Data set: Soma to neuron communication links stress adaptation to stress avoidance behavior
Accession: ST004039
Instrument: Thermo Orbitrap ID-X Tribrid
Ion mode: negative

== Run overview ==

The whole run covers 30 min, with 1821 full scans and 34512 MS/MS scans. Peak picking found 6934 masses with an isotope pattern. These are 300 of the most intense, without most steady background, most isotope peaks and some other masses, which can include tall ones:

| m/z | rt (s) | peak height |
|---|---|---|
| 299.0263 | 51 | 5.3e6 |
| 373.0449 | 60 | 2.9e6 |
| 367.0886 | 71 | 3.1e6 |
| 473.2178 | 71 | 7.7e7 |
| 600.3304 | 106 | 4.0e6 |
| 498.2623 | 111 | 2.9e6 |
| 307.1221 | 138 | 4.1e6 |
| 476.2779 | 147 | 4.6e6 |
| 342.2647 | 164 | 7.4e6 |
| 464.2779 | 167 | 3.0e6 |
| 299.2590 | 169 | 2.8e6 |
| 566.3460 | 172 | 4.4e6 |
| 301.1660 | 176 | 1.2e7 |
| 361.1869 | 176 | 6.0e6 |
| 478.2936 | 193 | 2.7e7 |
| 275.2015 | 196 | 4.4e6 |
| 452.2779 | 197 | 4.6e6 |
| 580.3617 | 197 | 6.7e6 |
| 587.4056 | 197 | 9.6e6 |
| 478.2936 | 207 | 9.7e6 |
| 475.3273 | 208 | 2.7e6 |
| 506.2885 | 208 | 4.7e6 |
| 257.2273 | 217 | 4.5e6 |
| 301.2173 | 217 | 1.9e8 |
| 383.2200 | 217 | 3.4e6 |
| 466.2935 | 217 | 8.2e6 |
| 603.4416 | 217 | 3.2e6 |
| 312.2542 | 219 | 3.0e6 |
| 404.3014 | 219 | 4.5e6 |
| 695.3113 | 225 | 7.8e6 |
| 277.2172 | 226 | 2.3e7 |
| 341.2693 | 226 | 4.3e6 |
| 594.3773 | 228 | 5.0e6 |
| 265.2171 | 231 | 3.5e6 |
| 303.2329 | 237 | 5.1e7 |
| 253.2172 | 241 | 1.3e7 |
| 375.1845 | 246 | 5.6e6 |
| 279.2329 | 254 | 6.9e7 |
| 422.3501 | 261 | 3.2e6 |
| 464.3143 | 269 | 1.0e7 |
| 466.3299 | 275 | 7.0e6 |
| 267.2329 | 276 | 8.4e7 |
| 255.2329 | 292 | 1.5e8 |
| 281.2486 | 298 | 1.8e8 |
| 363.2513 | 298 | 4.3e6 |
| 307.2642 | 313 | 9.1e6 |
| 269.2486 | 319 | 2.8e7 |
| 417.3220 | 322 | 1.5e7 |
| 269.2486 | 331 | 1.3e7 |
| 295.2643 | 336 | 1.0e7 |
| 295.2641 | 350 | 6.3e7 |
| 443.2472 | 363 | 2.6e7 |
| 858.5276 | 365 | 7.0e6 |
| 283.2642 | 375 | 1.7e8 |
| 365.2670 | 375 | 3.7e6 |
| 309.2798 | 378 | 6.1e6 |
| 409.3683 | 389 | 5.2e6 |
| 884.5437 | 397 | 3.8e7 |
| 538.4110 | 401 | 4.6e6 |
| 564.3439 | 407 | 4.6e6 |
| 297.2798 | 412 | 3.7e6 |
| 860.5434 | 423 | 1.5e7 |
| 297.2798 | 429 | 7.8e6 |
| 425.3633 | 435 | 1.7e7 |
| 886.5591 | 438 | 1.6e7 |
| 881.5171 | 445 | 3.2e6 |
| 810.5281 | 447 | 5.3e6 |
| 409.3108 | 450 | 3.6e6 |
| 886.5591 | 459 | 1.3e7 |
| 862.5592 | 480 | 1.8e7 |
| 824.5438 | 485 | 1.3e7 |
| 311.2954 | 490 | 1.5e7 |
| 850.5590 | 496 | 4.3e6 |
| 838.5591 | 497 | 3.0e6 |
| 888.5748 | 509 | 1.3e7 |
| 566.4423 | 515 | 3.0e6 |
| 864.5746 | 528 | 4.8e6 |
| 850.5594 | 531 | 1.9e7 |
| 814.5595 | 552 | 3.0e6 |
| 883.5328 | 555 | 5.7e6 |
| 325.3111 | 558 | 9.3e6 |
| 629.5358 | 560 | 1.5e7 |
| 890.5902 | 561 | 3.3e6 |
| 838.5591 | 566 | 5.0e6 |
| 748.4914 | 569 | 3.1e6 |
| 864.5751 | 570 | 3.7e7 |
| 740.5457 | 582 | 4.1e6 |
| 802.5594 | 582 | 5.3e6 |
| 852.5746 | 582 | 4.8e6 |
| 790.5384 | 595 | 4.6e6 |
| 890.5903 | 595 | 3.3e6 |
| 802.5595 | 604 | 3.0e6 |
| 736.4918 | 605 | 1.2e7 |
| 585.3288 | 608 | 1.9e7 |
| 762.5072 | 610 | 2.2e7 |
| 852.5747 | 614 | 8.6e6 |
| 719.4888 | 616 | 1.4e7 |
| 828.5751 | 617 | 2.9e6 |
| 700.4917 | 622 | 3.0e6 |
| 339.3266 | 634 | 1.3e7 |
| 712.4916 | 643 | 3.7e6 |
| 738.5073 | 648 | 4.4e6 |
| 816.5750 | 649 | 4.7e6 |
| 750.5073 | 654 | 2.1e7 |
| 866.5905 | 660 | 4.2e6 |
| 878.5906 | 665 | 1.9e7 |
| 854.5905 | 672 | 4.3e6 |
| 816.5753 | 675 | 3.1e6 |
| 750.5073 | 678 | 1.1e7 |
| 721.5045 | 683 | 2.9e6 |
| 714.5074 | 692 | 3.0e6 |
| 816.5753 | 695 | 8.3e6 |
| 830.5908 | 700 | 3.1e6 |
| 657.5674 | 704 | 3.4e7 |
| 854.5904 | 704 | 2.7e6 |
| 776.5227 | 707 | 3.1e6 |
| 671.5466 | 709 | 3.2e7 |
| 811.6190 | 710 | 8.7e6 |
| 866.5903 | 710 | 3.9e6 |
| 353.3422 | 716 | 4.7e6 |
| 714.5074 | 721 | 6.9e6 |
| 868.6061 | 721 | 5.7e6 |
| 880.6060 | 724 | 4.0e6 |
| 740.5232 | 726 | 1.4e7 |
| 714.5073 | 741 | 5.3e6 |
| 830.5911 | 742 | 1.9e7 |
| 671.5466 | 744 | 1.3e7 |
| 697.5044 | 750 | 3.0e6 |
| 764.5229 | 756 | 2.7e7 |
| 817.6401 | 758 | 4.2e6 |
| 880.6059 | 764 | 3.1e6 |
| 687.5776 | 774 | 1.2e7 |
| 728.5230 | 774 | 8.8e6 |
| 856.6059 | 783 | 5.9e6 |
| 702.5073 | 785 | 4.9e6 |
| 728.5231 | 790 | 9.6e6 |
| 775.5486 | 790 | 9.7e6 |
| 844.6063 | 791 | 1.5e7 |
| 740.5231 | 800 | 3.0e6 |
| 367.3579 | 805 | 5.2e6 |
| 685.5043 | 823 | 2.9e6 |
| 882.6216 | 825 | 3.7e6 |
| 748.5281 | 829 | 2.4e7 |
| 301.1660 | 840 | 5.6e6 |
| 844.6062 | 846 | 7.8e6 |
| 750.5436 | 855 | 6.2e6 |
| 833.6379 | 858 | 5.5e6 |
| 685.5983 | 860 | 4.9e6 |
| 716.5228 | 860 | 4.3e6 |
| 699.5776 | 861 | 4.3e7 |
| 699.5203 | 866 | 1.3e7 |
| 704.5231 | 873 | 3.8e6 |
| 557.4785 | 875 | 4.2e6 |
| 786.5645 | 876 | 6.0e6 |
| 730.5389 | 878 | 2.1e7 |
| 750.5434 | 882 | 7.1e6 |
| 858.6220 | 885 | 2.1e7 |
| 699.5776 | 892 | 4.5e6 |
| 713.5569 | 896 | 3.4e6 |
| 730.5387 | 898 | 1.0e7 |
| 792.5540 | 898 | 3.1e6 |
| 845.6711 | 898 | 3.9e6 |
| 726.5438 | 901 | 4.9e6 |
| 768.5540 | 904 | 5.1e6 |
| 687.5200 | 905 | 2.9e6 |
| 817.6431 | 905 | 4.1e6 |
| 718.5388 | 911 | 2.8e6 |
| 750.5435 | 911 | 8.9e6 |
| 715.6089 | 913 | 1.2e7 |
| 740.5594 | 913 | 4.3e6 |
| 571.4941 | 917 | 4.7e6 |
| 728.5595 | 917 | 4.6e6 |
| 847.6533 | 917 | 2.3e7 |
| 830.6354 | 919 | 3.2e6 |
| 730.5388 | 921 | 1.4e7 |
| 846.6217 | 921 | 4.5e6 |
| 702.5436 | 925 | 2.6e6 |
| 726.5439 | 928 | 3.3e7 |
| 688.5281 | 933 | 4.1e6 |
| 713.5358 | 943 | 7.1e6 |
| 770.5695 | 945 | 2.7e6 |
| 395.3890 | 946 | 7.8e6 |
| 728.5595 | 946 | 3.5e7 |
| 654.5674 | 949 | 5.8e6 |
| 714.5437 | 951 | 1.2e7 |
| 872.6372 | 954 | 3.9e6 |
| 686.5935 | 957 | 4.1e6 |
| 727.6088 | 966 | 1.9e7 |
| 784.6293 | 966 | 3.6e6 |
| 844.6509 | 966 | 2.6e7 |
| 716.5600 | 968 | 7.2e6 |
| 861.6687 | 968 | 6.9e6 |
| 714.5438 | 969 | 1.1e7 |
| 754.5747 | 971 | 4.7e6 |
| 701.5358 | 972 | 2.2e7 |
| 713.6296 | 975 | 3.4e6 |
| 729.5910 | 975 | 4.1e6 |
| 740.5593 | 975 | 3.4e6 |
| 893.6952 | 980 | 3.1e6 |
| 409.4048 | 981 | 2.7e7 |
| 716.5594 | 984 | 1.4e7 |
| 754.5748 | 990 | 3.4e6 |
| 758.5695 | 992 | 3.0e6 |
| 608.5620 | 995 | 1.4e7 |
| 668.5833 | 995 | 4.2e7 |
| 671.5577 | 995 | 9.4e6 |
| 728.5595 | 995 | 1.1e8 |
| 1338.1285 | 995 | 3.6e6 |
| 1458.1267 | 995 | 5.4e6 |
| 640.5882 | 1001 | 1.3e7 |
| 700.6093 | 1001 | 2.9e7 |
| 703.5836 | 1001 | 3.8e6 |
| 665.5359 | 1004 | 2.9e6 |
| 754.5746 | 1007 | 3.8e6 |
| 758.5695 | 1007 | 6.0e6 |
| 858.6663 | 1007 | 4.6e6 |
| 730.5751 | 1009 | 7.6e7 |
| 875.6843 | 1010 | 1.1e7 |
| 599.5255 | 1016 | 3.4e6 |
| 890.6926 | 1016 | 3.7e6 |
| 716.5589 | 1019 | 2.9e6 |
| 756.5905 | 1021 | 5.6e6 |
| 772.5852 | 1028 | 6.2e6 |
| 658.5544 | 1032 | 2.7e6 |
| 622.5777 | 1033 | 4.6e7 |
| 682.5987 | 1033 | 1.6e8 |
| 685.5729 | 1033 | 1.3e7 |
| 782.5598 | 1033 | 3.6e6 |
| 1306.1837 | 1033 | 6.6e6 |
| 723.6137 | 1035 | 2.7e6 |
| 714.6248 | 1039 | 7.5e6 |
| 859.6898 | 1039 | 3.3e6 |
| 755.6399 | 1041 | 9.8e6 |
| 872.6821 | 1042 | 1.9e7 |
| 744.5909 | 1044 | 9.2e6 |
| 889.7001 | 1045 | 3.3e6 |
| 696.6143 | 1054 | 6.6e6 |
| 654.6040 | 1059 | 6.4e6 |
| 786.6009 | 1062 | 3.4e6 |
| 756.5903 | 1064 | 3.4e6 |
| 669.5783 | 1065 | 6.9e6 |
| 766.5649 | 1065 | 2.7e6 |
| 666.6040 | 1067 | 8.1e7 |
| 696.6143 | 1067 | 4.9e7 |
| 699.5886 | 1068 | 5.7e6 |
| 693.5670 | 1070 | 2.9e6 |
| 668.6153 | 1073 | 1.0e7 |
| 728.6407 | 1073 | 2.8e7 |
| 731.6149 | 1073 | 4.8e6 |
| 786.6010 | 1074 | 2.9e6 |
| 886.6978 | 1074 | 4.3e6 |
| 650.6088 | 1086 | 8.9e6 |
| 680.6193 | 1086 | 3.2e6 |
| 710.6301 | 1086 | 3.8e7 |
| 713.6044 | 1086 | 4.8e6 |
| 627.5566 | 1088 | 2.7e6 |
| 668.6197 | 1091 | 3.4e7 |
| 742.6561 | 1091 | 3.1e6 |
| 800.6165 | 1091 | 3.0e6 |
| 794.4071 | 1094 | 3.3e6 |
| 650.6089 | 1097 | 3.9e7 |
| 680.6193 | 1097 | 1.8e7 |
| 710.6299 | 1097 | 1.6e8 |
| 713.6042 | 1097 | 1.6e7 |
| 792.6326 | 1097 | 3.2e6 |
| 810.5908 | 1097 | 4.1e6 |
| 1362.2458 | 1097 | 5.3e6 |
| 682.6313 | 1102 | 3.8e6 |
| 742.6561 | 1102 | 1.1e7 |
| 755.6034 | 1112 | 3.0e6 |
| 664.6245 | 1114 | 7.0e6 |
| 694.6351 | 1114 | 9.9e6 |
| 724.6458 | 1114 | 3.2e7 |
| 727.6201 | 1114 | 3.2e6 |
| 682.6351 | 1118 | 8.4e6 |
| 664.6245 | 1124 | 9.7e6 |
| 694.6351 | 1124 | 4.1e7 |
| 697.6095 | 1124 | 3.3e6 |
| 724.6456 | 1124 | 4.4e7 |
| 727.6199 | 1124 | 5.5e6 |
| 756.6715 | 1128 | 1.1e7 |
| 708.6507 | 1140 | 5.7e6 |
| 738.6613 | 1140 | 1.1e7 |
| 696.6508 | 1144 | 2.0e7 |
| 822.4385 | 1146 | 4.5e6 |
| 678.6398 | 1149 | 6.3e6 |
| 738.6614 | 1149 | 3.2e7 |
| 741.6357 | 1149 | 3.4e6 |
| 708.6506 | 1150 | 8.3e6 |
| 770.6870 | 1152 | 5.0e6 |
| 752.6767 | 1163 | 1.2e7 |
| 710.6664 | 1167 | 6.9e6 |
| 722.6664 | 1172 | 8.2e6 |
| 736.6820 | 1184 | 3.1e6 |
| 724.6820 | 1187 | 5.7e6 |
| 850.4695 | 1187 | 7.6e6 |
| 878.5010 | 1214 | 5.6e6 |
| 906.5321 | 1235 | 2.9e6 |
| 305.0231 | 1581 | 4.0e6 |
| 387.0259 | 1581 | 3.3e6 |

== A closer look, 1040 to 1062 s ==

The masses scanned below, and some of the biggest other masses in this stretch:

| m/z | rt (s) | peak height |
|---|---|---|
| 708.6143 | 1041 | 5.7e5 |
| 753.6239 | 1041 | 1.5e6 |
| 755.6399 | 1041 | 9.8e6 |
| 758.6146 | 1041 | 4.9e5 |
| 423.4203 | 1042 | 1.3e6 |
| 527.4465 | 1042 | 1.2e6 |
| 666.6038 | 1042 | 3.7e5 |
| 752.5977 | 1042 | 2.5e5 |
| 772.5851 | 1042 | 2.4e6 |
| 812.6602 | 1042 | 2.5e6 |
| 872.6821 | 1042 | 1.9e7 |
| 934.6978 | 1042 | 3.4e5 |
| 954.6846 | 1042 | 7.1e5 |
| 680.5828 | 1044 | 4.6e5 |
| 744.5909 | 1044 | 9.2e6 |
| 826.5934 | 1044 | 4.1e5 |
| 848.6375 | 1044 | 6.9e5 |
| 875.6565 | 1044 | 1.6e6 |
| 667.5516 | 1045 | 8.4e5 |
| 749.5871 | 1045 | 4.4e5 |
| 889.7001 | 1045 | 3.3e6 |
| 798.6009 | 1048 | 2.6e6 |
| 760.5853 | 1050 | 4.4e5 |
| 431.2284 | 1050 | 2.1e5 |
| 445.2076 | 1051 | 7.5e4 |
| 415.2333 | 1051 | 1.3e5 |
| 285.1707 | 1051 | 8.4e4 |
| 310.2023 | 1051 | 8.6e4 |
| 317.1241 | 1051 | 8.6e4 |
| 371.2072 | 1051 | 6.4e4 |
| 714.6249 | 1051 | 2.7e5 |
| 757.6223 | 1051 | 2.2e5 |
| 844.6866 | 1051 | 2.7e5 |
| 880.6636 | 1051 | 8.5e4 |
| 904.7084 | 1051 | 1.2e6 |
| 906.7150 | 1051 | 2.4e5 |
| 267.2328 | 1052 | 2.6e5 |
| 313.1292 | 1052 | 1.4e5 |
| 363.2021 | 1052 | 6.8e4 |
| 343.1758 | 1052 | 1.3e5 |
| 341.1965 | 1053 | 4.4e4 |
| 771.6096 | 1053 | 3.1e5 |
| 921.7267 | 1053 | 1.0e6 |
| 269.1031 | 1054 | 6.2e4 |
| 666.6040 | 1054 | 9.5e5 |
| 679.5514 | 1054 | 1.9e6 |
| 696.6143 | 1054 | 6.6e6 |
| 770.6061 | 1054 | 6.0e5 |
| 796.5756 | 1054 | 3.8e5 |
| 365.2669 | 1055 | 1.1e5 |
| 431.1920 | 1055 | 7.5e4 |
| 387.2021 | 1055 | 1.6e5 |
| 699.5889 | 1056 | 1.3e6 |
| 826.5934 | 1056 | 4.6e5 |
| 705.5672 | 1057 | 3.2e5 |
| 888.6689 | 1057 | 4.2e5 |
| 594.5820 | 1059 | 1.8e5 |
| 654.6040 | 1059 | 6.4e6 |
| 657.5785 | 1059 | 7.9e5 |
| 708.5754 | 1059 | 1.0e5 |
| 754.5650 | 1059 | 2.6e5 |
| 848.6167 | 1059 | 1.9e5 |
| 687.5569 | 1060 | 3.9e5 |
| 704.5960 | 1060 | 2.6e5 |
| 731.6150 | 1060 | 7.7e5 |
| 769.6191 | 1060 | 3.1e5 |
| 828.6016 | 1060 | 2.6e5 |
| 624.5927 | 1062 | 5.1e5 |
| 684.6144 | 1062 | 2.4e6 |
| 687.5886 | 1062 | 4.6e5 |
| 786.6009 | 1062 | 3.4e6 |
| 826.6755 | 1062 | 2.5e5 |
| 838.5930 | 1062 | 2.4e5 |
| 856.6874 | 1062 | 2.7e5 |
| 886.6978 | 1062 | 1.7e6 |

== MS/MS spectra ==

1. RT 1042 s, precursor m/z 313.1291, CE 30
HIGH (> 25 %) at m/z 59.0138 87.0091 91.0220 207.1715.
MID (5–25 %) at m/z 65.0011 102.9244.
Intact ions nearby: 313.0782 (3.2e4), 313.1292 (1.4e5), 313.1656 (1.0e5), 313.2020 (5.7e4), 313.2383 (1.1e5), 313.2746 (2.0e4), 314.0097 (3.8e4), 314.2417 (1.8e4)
The ion is C15H21O7-. Another ion of the same compound would help confirm this.
Peaks:
- 87.0091 C3H3O3-
- 59.0138 C2H3O2-

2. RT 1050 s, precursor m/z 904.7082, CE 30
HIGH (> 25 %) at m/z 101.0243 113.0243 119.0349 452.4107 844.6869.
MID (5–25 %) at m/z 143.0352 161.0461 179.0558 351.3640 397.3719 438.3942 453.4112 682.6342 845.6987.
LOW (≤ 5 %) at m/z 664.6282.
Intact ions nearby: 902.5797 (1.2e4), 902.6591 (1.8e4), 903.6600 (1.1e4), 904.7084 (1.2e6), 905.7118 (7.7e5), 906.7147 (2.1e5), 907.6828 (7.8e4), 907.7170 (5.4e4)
Ion C50H98NO12-, likely [M+CH3COO]- of C48H95NO10; structure open.
Peaks:
- 844.6869 C48H94NO10- (C2H4O2 lost)
- 682.6342 C42H84NO5-
- 452.4107 C28H54NO3-
- 438.3942 C27H52NO3-
- 351.3640 C24H47O-
- 179.0558 C6H11O6-
- 161.0461 C6H9O5-
- 143.0352 C6H7O4-
- 119.0349 C4H7O4-
- 113.0243 C5H5O3-
- 101.0243 C4H5O3-

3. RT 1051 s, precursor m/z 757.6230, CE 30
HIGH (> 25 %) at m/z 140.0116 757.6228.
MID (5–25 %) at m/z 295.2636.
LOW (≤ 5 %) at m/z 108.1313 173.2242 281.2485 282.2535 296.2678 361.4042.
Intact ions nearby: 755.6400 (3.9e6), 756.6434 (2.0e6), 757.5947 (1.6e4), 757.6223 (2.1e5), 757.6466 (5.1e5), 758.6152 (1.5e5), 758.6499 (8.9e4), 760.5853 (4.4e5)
Tentatively the lipid PE-Cer 41:1;O2 (C43H87N2O6P, [M-H]-). The spectrum may be mixed.
Peaks:
- 757.6228 precursor
- 295.2636 C19H35O2-
- 281.2485 C18H33O2-
- 140.0116 C2H7NO4P-

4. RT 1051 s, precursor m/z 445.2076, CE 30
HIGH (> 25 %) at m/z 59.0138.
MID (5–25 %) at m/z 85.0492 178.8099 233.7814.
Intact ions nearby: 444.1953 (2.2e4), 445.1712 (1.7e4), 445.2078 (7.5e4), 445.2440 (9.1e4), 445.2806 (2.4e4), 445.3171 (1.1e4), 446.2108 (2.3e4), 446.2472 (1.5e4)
Ion formula probably C21H33O10-. This scan alone may not settle the call. The spectrum may be mixed.
Peaks:
- 59.0138 C2H3O2-

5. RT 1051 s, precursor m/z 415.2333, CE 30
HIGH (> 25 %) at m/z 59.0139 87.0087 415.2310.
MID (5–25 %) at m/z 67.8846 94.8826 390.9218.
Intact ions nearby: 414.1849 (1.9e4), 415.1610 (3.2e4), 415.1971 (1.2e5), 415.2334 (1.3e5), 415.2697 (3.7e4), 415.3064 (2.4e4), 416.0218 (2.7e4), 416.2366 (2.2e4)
Ion formula probably C21H35O8-. The spectrum may be mixed.
Peaks:
- 415.2310 precursor
- 87.0087 C3H3O3-
- 59.0139 C2H3O2-

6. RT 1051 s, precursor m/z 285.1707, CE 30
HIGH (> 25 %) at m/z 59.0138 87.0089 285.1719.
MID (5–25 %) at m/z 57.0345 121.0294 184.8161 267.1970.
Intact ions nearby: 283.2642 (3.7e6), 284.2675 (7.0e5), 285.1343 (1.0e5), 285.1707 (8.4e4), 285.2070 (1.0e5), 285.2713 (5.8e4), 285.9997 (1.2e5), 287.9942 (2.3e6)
Ion formula probably C15H25O5-. The spectrum may be mixed.
Peaks:
- 285.1719 precursor
- 121.0294 C7H5O2-
- 87.0089 C3H3O3- (C12H22O2 lost)
- 59.0138 C2H3O2-
- 57.0345 C3H5O-

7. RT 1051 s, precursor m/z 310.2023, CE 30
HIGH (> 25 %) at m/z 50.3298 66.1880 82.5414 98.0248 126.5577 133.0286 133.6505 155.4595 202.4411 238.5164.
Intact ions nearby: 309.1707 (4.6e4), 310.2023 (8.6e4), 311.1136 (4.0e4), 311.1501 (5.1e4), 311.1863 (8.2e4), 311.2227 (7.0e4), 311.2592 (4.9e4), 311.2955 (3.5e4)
Ion formula probably C17H28NO4-. This scan alone may not settle the call. Much of the strong signal is not assigned to this ion.

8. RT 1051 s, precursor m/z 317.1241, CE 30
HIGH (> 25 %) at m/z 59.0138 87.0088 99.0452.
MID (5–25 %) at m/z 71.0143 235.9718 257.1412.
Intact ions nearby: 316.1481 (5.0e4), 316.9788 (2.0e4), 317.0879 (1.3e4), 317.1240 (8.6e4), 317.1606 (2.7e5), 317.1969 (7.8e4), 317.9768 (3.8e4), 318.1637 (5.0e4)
The ion is C14H21O8-. This scan alone may not settle the call. The spectrum may be mixed.
Peaks:
- 99.0452 C5H7O2-
- 87.0088 C3H3O3-
- 71.0143 C3H3O2-
- 59.0138 C2H3O2-

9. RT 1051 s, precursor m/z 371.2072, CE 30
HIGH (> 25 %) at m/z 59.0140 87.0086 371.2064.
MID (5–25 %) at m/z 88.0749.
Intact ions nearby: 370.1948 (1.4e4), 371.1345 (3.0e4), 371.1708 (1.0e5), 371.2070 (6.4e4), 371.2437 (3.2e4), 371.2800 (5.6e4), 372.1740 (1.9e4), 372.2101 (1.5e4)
Ion formula probably C19H31O7-. The spectrum may be mixed.
Peaks:
- 371.2064 precursor
- 87.0086 C3H3O3-
- 59.0140 C2H3O2-

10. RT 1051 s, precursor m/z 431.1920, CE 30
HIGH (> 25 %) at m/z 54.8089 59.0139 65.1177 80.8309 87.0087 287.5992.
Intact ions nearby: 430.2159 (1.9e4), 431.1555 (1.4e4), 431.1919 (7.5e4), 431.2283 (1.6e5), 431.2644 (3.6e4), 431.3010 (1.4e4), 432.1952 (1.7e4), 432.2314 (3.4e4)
Ion formula probably C20H31O10-. This scan alone may not settle the call. The spectrum may be mixed.
Peaks:
- 87.0087 C3H3O3-
- 59.0139 C2H3O2-

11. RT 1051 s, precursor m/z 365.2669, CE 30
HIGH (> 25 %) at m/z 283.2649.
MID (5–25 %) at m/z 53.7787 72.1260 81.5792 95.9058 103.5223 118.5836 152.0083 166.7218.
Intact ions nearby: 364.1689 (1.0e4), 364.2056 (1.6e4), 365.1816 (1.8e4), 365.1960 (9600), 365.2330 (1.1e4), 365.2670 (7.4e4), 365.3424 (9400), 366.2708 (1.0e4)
Ion formula probably C20H38NaO4-. Another ion of the same compound would help confirm this.

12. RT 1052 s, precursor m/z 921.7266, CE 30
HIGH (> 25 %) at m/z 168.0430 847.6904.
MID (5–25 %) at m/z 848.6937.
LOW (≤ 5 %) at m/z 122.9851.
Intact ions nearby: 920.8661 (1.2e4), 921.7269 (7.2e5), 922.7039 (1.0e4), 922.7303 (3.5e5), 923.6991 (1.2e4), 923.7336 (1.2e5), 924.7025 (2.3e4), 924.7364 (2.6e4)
Tentatively the lipid SM 43:0;O4 (C48H99N2O8P, [M+CH3COO]-).
Peaks:
- 847.6904 C47H96N2O8P- (C3H6O2 lost)
- 168.0430 C4H11NO4P-
- 122.9851 C2H4O4P-

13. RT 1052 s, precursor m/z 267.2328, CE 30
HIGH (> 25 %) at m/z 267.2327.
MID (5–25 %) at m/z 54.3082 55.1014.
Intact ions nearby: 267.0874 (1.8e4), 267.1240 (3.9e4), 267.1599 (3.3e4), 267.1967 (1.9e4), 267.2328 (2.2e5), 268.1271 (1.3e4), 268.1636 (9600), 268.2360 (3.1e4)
Ion formula probably C17H31O2-. This scan alone may not settle the call.

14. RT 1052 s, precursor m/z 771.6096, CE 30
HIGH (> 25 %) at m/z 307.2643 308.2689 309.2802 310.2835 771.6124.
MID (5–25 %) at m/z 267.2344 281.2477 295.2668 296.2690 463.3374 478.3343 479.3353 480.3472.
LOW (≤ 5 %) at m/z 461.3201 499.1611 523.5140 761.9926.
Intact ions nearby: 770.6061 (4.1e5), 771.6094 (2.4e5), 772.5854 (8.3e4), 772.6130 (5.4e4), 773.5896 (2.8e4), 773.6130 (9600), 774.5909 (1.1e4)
The ion is C44H85NO7P-. What was isolated is the M+1 isotope of that ion.

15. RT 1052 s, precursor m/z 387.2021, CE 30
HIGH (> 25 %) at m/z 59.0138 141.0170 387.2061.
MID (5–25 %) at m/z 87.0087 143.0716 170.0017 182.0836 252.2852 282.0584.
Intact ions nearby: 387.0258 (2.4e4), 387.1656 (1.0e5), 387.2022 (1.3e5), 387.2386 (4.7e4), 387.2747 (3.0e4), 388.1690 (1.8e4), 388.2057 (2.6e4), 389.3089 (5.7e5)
Ion formula probably C19H31O8-. The spectrum may be mixed.
Peaks:
- 387.2061 precursor
- 143.0716 C7H11O3-
- 87.0087 C3H3O3-
- 59.0138 C2H3O2-

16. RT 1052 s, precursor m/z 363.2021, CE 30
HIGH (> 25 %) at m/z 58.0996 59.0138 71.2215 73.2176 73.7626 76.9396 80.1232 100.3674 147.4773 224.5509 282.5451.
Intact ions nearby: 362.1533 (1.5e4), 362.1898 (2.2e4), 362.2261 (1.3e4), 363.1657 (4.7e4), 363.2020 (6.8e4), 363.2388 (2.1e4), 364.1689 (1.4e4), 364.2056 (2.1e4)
The ion is C17H31O8-. This scan alone may not settle the call. Much of the strong signal is not assigned to this ion. The spectrum may be mixed.

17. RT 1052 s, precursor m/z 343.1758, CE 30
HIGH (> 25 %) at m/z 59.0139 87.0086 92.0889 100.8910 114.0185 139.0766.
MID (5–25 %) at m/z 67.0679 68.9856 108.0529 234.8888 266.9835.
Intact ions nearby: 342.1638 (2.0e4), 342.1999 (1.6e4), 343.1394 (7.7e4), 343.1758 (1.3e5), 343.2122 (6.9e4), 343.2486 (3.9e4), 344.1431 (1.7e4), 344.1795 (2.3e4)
The ion is C17H27O7-. The spectrum may be mixed.

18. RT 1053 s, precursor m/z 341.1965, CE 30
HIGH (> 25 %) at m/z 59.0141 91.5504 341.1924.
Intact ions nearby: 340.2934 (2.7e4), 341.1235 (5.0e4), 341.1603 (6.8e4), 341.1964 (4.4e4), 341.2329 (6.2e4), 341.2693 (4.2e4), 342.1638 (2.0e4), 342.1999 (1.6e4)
The ion is C18H29O6-. This scan alone may not settle the call. The spectrum may be mixed.
Peaks:
- 59.0141 C2H3O2-

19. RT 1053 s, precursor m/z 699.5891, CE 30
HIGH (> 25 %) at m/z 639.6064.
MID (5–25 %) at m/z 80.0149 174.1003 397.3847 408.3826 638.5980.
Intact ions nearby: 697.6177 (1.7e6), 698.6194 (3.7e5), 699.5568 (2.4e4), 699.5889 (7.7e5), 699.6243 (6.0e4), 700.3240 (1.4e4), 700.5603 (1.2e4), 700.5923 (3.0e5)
Reads as inorganic or metal-containing ion.

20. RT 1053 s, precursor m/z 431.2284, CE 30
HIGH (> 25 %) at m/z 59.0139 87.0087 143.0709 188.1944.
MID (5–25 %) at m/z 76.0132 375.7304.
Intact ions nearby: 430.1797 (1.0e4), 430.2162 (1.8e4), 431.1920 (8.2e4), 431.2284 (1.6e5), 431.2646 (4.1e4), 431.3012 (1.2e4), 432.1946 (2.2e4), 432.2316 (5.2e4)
Ion formula probably C21H35O9-.
Peaks:
- 143.0709 C7H11O3-
- 87.0087 C3H3O3-
- 59.0139 C2H3O2-

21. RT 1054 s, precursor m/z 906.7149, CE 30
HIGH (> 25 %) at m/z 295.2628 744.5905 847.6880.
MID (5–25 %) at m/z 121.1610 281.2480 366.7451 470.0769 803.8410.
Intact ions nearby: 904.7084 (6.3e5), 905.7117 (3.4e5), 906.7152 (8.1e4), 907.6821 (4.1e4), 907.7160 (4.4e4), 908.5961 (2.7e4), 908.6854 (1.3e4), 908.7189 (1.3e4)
Ion formula probably C50H98NO12-. What was isolated is the M+2 isotope of that ion.

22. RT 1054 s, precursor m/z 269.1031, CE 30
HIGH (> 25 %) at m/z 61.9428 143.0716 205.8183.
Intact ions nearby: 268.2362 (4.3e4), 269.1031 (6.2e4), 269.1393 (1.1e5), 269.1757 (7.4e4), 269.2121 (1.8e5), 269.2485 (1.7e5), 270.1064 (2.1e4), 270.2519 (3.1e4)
Ion formula probably C13H17O6-. This scan alone may not settle the call. The spectrum may be mixed.

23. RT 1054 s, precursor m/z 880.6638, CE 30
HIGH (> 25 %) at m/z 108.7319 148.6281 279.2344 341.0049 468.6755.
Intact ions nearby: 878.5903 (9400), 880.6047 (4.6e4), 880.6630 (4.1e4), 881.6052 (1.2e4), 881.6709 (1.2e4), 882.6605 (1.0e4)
Comes out with scan 2, and the two masses fit one molecule, C48H95NO10, as [M+CH3COO]- there and [M+Cl]- here. So this ion is probably C48H95ClNO10-.

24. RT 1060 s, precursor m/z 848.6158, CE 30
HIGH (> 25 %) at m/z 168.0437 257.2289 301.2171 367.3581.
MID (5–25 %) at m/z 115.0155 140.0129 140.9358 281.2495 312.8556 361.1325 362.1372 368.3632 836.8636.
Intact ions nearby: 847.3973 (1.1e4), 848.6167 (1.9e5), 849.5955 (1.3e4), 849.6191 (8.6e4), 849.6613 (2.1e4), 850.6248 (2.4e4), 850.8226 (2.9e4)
The fragments point to phosphatidylethanolamine: PE 20:5_24:0, C49H88NO8P, [M-H]-.
Peaks:
- 367.3581 C24H47O2-
- 362.1372 C15H25NO7P-
- 301.2171 C20H29O2-
- 281.2495 C18H33O2-
- 168.0437 C4H11NO4P-

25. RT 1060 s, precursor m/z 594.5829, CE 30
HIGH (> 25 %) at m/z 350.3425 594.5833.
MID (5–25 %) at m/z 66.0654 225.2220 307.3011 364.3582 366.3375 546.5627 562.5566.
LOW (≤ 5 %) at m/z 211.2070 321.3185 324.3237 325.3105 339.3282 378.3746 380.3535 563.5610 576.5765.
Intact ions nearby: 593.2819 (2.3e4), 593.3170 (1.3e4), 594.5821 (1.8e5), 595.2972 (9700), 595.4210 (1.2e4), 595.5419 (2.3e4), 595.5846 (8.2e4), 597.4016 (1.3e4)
The ion is C38H76NO3-. Likely class: Sphingolipids.
Peaks:
- 594.5833 precursor
- 562.5566 C37H72NO2- (CH4O lost)
- 546.5627 C37H72NO- (CH4O2 lost)
- 380.3535 C24H46NO2-
- 378.3746 C25H48NO-
- 366.3375 C23H44NO2-
- 364.3582 C24H46NO-
- 350.3425 C23H44NO-
- 325.3105 C21H41O2-
- 307.3011 C21H39O-
- 225.2220 C15H29O-
- 211.2070 C14H27O-

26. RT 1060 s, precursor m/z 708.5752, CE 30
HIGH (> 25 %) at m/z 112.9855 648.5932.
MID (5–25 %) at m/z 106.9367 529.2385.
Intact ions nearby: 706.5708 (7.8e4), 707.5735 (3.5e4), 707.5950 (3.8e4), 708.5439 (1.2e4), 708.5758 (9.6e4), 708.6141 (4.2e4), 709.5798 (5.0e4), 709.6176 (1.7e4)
The ion is C40H77F3NO5-. Likely class: Sphingolipids. Another ion of the same compound would help confirm this.
Peaks:
- 112.9855 C2F3O2-

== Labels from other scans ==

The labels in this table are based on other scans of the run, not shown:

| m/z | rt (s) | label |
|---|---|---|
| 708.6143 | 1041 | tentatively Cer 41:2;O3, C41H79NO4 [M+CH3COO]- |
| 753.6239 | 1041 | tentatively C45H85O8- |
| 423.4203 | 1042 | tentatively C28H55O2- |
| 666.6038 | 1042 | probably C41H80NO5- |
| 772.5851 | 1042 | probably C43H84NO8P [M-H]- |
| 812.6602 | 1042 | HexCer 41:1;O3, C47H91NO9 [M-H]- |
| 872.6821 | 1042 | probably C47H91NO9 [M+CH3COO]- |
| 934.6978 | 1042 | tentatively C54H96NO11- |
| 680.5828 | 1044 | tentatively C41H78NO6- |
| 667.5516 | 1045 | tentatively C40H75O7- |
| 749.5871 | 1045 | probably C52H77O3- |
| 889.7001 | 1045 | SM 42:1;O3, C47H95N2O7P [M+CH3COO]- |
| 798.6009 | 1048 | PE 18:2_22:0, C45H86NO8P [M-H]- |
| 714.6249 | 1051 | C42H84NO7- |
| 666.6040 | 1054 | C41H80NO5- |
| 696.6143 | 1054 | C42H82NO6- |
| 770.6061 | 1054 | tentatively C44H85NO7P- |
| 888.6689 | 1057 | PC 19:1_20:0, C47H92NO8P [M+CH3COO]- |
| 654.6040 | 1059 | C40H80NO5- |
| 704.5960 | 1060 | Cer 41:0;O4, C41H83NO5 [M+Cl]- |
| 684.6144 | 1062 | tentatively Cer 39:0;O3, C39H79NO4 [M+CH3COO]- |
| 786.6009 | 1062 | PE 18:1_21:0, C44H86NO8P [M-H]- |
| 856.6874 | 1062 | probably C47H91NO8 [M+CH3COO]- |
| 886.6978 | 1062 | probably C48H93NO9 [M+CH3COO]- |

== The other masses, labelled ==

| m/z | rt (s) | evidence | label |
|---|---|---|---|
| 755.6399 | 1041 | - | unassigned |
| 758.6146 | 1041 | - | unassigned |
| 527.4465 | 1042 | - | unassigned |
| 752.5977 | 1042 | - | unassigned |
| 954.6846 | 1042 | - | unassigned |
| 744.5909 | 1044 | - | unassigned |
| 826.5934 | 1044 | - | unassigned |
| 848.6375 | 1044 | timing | probably [M+Cl]- of the molecule that gives 812.6602 (HexCer 41:1;O3) |
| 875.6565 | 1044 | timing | probably [M+NO3]- of the molecule that gives 812.6602 (HexCer 41:1;O3) |
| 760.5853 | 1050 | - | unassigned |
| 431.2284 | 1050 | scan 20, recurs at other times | tentatively C21H35O9- (perhaps background, or a peak's tail) |
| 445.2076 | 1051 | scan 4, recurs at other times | tentatively C21H33O10- (the spectrum may be mixed) (perhaps background, or a peak's tail) |
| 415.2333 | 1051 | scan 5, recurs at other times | tentatively C21H35O8- (the spectrum may be mixed) (perhaps background, or a peak's tail) |
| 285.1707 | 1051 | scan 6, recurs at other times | tentatively C15H25O5- (the spectrum may be mixed) (perhaps background, or a peak's tail) |
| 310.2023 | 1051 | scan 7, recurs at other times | tentatively C17H28NO4- (the spectrum may be mixed) (perhaps background, or a peak's tail) |
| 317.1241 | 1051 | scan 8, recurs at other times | probably C14H21O8- (the spectrum may be mixed) (perhaps background, or a peak's tail) |
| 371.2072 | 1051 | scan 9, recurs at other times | tentatively C19H31O7- (the spectrum may be mixed) (perhaps background, or a peak's tail) |
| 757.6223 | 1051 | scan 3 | tentatively PE-Cer 41:1;O2, C43H87N2O6P [M-H]- (the spectrum may be mixed) |
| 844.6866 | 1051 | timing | probably [M-H]- of the molecule that gives 904.7084 (C48H95NO10) |
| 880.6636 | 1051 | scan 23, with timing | probably [M+Cl]- of the molecule that gives 904.7084 (C48H95NO10) |
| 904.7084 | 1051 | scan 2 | probably C48H95NO10 [M+CH3COO]- |
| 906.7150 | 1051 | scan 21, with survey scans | probably an isotope peak of 904.7084 |
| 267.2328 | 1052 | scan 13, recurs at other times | tentatively C17H31O2- (perhaps background, or a peak's tail) |
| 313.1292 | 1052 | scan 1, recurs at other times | probably C15H21O7- (perhaps background, or a peak's tail) |
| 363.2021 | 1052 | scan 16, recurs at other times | probably C17H31O8- (the spectrum may be mixed) (perhaps background, or a peak's tail) |
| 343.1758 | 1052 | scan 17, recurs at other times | probably C17H27O7- (the spectrum may be mixed) (perhaps background, or a peak's tail) |
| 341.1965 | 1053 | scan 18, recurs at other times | probably C18H29O6- (the spectrum may be mixed) (perhaps background, or a peak's tail) |
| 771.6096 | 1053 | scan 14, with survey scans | probably an isotope peak of 770.6061 |
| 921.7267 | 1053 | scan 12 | tentatively SM 43:0;O4, C48H99N2O8P [M+CH3COO]- |
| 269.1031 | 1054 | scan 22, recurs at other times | tentatively C13H17O6- (the spectrum may be mixed) (perhaps background, or a peak's tail) |
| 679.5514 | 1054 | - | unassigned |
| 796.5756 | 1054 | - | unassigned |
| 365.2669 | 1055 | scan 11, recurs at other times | tentatively C20H38NaO4- (perhaps background, or a peak's tail) |
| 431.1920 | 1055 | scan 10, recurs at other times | tentatively C20H31O10- (the spectrum may be mixed) (perhaps background, or a peak's tail) |
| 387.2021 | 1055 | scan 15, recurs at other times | tentatively C19H31O8- (the spectrum may be mixed) (perhaps background, or a peak's tail) |
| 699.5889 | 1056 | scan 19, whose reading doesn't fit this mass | unassigned |
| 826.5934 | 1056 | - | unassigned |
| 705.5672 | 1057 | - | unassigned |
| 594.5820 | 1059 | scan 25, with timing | probably [M-H]- of the molecule that gives 654.6040 (C38H77NO3) |
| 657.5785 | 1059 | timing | probably [M+NO3]- of the molecule that gives 654.6040 (C38H77NO3) |
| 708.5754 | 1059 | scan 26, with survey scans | probably an isotope peak of 705.5672, and not the ion that its scan alone suggests |
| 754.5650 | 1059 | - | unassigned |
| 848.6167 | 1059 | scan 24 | PE 20:5_24:0, C49H88NO8P [M-H]- |
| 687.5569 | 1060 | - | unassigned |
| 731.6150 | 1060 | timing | probably [M+NO3]- of the molecule that gives 704.5960 (Cer 41:0;O4) |
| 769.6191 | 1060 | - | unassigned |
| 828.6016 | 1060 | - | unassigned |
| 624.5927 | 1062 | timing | probably [M-H]- of the molecule that gives 684.6144 (tentatively Cer 39:0;O3) |
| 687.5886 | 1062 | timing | probably [M+NO3]- of the molecule that gives 684.6144 (tentatively Cer 39:0;O3) |
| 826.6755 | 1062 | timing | probably [M-H]- of the molecule that gives 886.6978 (C48H93NO9) |
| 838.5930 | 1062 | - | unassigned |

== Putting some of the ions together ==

- At 1042 s, 3 masses probably come from one molecule, HexCer 41:1;O3 (C47H91NO9): 812.6602 [M-H]-, 848.6375 [M+Cl]- and 875.6565 [M+NO3]-.
- At 1051 s, 3 masses probably come from one molecule, C48H95NO10: 904.7084 [M+CH3COO]-, 844.6866 [M-H]- and 880.6636 [M+Cl]-.
- At 1059 s, 3 masses probably come from one molecule, C38H77NO3: 654.6040 [M+CH3COO]-, 594.5820 [M-H]- and 657.5785 [M+NO3]-.
- At 1060 s, 2 masses probably come from one molecule, Cer 41:0;O4 (C41H83NO5): 704.5960 [M+Cl]- and 731.6150 [M+NO3]-.
- At 1062 s, 3 masses probably come from one molecule, tentatively Cer 39:0;O3 (C39H79NO4): 684.6144 [M+CH3COO]-, 624.5927 [M-H]- and 687.5886 [M+NO3]-.
- At 1062 s, 2 masses probably come from one molecule, C48H93NO9: 886.6978 [M+CH3COO]- and 826.6755 [M-H]-.